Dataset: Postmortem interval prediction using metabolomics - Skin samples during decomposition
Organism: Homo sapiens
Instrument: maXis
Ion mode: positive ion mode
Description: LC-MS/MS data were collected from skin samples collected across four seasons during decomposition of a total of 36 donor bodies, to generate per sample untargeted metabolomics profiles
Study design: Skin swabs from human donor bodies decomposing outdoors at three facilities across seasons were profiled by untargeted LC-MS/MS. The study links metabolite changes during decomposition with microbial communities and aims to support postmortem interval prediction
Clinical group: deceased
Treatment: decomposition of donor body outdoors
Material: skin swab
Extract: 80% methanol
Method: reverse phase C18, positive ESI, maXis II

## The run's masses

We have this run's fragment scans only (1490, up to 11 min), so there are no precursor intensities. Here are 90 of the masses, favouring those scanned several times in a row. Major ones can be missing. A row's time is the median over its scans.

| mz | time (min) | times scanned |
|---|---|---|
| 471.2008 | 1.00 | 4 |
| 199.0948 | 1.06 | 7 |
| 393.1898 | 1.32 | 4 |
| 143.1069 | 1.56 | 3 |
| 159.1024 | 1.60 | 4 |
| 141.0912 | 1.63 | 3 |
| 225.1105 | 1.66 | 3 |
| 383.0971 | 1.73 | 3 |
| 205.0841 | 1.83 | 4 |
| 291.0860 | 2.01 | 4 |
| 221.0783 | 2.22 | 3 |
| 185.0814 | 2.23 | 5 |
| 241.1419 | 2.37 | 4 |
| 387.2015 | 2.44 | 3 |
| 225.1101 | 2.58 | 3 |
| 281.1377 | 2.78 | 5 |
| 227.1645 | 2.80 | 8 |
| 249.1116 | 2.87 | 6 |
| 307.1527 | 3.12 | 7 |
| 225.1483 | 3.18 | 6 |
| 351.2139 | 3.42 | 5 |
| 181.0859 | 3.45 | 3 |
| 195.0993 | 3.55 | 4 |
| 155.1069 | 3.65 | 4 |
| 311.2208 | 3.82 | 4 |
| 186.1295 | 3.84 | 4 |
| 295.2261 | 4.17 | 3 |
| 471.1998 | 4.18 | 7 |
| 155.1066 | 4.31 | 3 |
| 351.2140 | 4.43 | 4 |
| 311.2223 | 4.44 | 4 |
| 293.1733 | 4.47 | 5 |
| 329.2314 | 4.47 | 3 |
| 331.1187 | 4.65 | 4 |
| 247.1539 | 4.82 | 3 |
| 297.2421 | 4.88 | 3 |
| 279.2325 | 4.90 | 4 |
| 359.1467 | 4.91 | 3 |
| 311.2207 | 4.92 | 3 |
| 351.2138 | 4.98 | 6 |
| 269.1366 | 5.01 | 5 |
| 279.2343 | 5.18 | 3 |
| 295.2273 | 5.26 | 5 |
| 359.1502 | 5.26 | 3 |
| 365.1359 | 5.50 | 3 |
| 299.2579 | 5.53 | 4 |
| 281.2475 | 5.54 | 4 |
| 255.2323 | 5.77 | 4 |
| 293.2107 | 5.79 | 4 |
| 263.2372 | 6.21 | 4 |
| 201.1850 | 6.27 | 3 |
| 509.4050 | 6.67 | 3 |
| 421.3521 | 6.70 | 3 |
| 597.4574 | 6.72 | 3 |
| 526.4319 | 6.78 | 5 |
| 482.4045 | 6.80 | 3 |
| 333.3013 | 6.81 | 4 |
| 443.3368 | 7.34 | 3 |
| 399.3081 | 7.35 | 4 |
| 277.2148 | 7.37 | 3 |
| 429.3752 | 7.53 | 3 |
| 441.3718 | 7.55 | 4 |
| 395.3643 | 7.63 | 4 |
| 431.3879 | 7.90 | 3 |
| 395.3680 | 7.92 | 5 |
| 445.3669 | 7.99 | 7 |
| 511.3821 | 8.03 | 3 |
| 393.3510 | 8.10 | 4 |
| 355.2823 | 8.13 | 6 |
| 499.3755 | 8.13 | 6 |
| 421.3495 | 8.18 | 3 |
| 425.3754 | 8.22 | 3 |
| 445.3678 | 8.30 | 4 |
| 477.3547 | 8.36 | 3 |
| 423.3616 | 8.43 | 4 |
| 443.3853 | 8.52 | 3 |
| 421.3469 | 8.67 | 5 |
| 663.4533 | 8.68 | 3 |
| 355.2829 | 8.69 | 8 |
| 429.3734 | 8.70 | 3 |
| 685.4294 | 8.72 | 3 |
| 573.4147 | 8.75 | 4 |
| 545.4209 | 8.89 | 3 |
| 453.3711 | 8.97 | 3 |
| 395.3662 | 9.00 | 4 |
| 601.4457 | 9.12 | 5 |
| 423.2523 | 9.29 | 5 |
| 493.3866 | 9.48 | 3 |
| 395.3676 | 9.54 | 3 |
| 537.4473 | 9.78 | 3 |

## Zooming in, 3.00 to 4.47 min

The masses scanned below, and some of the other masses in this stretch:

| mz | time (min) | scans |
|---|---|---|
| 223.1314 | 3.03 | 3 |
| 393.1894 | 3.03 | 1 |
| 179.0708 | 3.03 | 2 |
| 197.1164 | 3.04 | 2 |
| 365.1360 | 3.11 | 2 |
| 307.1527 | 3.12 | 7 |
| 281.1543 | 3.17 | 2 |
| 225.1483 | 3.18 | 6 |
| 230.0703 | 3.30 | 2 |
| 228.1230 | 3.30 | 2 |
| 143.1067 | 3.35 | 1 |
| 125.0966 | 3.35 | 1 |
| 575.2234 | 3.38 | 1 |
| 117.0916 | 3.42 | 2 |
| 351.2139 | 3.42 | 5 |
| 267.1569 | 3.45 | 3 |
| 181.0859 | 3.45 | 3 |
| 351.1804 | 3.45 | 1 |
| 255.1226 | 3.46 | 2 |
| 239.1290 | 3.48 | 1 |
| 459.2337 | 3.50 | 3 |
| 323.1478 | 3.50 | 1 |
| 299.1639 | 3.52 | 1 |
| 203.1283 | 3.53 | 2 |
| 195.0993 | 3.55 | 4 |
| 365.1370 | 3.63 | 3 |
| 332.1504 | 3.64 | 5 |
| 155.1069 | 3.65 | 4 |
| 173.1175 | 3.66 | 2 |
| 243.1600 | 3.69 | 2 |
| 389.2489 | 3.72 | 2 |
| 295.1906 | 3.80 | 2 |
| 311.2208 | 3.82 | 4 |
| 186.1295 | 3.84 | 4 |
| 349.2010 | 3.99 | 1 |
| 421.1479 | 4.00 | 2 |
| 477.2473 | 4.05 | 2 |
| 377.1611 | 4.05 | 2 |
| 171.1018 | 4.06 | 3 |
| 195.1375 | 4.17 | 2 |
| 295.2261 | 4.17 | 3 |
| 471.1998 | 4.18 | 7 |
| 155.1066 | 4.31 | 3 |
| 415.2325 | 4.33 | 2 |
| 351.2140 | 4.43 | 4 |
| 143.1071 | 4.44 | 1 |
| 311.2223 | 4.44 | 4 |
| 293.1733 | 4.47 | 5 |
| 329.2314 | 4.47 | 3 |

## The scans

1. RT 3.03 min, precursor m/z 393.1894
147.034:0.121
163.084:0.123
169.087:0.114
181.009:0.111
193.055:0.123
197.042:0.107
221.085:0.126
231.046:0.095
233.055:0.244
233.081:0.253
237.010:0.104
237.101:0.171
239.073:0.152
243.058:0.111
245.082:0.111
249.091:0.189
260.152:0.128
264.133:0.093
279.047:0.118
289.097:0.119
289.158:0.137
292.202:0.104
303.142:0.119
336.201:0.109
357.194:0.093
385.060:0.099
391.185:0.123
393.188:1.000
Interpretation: Ion formula probably C21H29O7+. This scan alone may not settle the call. Some main peaks are unassigned, so the spectrum may be mixed.

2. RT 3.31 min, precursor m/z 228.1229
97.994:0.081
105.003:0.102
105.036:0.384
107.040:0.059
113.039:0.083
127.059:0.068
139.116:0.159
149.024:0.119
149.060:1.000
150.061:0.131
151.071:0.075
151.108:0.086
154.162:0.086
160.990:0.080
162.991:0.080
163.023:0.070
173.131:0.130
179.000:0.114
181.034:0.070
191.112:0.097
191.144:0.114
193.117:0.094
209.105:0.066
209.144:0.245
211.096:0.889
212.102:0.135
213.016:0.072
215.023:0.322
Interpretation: Ion formula probably C11H18NO4+.
Assigned peaks: 113.039 = C9H5+ | 149.060 = C9H9O2+ | 211.096 = C11H15O4+ (NH3 lost)

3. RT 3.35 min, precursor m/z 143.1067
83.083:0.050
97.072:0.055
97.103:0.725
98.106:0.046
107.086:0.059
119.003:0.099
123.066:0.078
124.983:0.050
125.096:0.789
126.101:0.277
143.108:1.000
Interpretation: Ion formula C8H15O2+; adduct and structure open. This scan alone may not settle the call.

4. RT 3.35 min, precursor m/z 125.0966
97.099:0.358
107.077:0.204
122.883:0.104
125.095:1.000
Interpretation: Ion formula probably C8H13O+. Another ion of the same compound would help confirm this.

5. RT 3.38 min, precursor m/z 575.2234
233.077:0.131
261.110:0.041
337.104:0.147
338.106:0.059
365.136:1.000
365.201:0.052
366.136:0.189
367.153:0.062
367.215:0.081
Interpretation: C31H36NaO9+; most likely C31H36O9 as [M+Na]+. No structure assigned. This scan alone may not settle the call.
Assigned peaks: 233.077 = C11H14NaO4+ | 367.215 = C20H31O6+

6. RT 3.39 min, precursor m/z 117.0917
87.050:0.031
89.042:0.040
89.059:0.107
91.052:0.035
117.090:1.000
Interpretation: C6H13O2+; most likely C6H12O2 as [M+H]+. No structure assigned. This scan alone may not settle the call.
Possible structures for C6H12O2 [M+H]+ (probability): Butyl acetate, CCCCOC(C)=O, p=0.27 | Ethyl isobutyrate, CCOC(=O)C(C)C, p=0.17 | ethyl butanoate, CCCC(=O)OCC, p=0.12 | not listed, p=0.44
Assigned peaks: 89.059 = C4H9O2+ (C2H4 lost) | 117.090 = C6H13O2+ (precursor)

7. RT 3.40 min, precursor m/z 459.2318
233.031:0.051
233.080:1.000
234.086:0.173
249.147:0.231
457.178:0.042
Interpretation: Ion formula probably C26H35O7+. This scan alone may not settle the call.
Assigned peaks: 233.080 = C13H13O4+ | 249.147 = C15H21O3+

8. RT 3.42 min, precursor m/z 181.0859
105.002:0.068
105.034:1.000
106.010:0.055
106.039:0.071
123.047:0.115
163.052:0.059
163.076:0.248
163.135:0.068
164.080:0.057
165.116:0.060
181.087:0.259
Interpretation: C10H13O3+; most likely C10H12O3 as [M+H]+. No structure assigned. This scan alone may not settle the call.
Possible structures for C10H12O3 [M+H]+ (probability): 3-hydroxypropyl benzoate, O=C(OCCCO)c1ccccc1, p=0.24 | 2-hydroxypropyl benzoate, CC(O)COC(=O)c1ccccc1, p=0.08 | not listed, p=0.68
Assigned peaks: 105.034 = C7H5O+ (C3H8O2 lost) | 163.076 = C10H11O2+ (H2O lost) | 181.087 = C10H13O3+ (precursor)

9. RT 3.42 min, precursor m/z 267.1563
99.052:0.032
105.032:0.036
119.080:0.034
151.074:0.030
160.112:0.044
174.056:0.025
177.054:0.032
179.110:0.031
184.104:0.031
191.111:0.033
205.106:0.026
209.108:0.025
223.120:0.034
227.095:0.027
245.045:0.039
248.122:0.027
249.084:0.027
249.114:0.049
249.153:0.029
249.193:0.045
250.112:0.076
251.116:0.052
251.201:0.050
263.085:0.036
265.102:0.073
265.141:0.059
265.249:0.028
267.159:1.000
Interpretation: Ion formula probably C15H23O4+. This scan alone may not settle the call.

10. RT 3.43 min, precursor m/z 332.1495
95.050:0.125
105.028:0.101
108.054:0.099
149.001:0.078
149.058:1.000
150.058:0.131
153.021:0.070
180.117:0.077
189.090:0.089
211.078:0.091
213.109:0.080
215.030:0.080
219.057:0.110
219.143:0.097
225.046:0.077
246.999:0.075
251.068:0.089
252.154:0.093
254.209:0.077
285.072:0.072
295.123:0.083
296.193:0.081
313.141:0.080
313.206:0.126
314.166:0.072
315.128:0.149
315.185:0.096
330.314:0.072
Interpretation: Ion formula probably C18H22NO5+. This scan alone may not settle the call.
Assigned peaks: 95.050 = C6H7O+ | 149.058 = C9H9O2+ | 189.090 = C12H13O2+ | 211.078 = C14H11O2+ | 251.068 = C16H11O3+

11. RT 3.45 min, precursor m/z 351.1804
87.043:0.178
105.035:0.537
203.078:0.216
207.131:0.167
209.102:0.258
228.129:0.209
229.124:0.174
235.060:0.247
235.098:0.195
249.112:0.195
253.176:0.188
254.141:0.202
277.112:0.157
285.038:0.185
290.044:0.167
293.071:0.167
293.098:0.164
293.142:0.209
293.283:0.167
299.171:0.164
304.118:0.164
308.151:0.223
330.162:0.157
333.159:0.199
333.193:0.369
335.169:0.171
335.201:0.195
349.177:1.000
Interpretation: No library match. No confident formula. By mass alone: 87.043 C4H7O2+.

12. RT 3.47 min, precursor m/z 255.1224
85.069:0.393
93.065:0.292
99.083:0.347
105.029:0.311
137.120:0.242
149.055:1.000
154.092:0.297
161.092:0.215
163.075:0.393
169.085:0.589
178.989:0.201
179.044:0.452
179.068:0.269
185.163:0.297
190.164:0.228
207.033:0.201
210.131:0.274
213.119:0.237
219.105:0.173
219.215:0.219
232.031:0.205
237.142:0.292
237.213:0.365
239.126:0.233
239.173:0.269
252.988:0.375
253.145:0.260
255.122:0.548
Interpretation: Ion formula probably C13H19O5+. This scan alone may not settle the call. Some main peaks are unassigned, so the spectrum may be mixed.

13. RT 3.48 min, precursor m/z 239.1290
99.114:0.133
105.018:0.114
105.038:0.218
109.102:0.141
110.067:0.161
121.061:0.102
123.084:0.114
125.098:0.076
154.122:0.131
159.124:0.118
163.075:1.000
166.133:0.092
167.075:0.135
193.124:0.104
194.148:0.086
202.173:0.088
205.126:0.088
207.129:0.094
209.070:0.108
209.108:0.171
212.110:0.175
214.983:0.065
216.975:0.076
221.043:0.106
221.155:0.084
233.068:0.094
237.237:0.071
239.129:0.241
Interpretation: Ion formula C13H19O4+; adduct and structure open. This scan alone may not settle the call.

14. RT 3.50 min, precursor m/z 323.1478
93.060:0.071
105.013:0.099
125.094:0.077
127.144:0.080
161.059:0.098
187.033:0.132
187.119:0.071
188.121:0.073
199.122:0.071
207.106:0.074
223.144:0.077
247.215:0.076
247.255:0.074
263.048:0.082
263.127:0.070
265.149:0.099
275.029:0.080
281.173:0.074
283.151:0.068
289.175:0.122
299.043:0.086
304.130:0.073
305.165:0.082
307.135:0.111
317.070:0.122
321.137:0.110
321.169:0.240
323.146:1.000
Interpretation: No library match. No confident formula. Neutral losses: C2H4O2 to 263.127.

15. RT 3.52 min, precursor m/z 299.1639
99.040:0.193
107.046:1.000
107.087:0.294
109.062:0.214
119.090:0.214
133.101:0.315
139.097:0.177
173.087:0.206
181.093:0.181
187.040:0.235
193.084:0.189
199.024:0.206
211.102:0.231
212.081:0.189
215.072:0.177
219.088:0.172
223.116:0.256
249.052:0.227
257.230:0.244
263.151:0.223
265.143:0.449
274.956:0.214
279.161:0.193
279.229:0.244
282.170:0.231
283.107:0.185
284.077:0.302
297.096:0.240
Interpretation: Ion formula probably C19H23O3+. This scan alone may not settle the call. Some main peaks are unassigned, so the spectrum may be mixed.

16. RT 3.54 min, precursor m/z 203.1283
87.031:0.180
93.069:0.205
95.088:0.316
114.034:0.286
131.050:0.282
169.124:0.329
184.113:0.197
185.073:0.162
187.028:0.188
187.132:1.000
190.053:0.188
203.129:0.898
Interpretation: Ion formula C10H19O4+; adduct and structure open. This scan alone may not settle the call.

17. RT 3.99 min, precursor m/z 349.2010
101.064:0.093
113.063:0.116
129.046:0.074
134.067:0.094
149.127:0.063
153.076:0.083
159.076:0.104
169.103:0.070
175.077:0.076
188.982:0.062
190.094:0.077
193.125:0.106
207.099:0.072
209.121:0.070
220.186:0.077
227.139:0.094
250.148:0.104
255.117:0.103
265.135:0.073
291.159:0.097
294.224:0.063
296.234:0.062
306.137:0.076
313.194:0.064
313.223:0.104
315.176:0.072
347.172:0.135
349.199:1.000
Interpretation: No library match. No confident formula. Neutral losses: HCl to 313.223. By mass alone: 149.127 C6H17N2O2+.

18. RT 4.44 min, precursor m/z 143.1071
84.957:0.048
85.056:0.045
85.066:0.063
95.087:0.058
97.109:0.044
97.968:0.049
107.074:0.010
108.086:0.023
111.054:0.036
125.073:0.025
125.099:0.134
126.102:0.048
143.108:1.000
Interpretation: Ion formula C8H15O2+; adduct and structure open. This scan alone may not settle the call.

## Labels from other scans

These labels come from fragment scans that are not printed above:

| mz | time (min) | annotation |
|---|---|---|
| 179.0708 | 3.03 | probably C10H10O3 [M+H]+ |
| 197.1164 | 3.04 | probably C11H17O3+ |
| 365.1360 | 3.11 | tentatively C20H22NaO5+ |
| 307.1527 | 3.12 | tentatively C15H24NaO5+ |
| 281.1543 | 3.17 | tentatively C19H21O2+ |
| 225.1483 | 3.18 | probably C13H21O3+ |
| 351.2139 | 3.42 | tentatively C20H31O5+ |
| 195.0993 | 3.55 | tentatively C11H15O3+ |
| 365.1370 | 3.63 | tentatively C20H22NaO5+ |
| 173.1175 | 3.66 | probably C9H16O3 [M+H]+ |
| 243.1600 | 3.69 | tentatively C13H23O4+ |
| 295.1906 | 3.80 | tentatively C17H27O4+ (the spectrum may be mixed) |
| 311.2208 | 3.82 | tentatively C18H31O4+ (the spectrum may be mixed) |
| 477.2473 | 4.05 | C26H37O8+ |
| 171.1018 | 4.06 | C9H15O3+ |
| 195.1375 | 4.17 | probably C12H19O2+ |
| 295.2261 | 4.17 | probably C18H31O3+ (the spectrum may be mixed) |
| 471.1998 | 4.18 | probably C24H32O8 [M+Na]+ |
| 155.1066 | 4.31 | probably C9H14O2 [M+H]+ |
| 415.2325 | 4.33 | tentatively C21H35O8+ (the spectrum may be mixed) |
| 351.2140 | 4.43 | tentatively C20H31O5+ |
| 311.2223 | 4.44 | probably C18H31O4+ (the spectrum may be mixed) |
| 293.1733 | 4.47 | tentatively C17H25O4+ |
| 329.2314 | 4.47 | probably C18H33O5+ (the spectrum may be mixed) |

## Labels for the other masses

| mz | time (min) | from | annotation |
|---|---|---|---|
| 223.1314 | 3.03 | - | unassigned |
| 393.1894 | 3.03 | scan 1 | tentatively C21H29O7+ (the spectrum may be mixed) |
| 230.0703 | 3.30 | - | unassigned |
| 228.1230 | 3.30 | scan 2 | tentatively C11H18NO4+ |
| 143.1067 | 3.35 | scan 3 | probably C8H15O2+ |
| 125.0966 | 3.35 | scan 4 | tentatively C8H13O+ |
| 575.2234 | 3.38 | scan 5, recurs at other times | probably C31H36O9 [M+Na]+ (perhaps background, or a peak's tail) |
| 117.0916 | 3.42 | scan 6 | probably C6H12O2 [M+H]+ |
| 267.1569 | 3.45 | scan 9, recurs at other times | tentatively C15H23O4+ (perhaps background, or a peak's tail) |
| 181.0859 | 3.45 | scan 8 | probably C10H12O3 [M+H]+ |
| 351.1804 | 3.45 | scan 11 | unassigned |
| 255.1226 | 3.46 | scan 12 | tentatively C13H19O5+ (the spectrum may be mixed) |
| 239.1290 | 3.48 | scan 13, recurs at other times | probably C13H19O4+ (perhaps background, or a peak's tail) |
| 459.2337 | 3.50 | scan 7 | tentatively C26H35O7+ |
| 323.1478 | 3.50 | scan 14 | unassigned |
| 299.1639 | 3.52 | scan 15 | tentatively C19H23O3+ (the spectrum may be mixed) |
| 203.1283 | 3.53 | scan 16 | probably C10H19O4+ |
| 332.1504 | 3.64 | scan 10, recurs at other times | tentatively C18H22NO5+ (perhaps background, or a peak's tail) |
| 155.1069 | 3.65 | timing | probably [M+H-H2O]+ of the molecule that gives 173.1175 (C9H16O3) |
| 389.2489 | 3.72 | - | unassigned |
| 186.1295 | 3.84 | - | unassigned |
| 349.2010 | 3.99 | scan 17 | unassigned |
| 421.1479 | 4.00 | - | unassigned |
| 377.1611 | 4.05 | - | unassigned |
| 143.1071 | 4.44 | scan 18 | probably C8H15O2+ |

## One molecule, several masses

- At 3.66 min, 2 masses probably come from one molecule, C9H16O3: 173.1175 [M+H]+ and 155.1069 [M+H-H2O]+.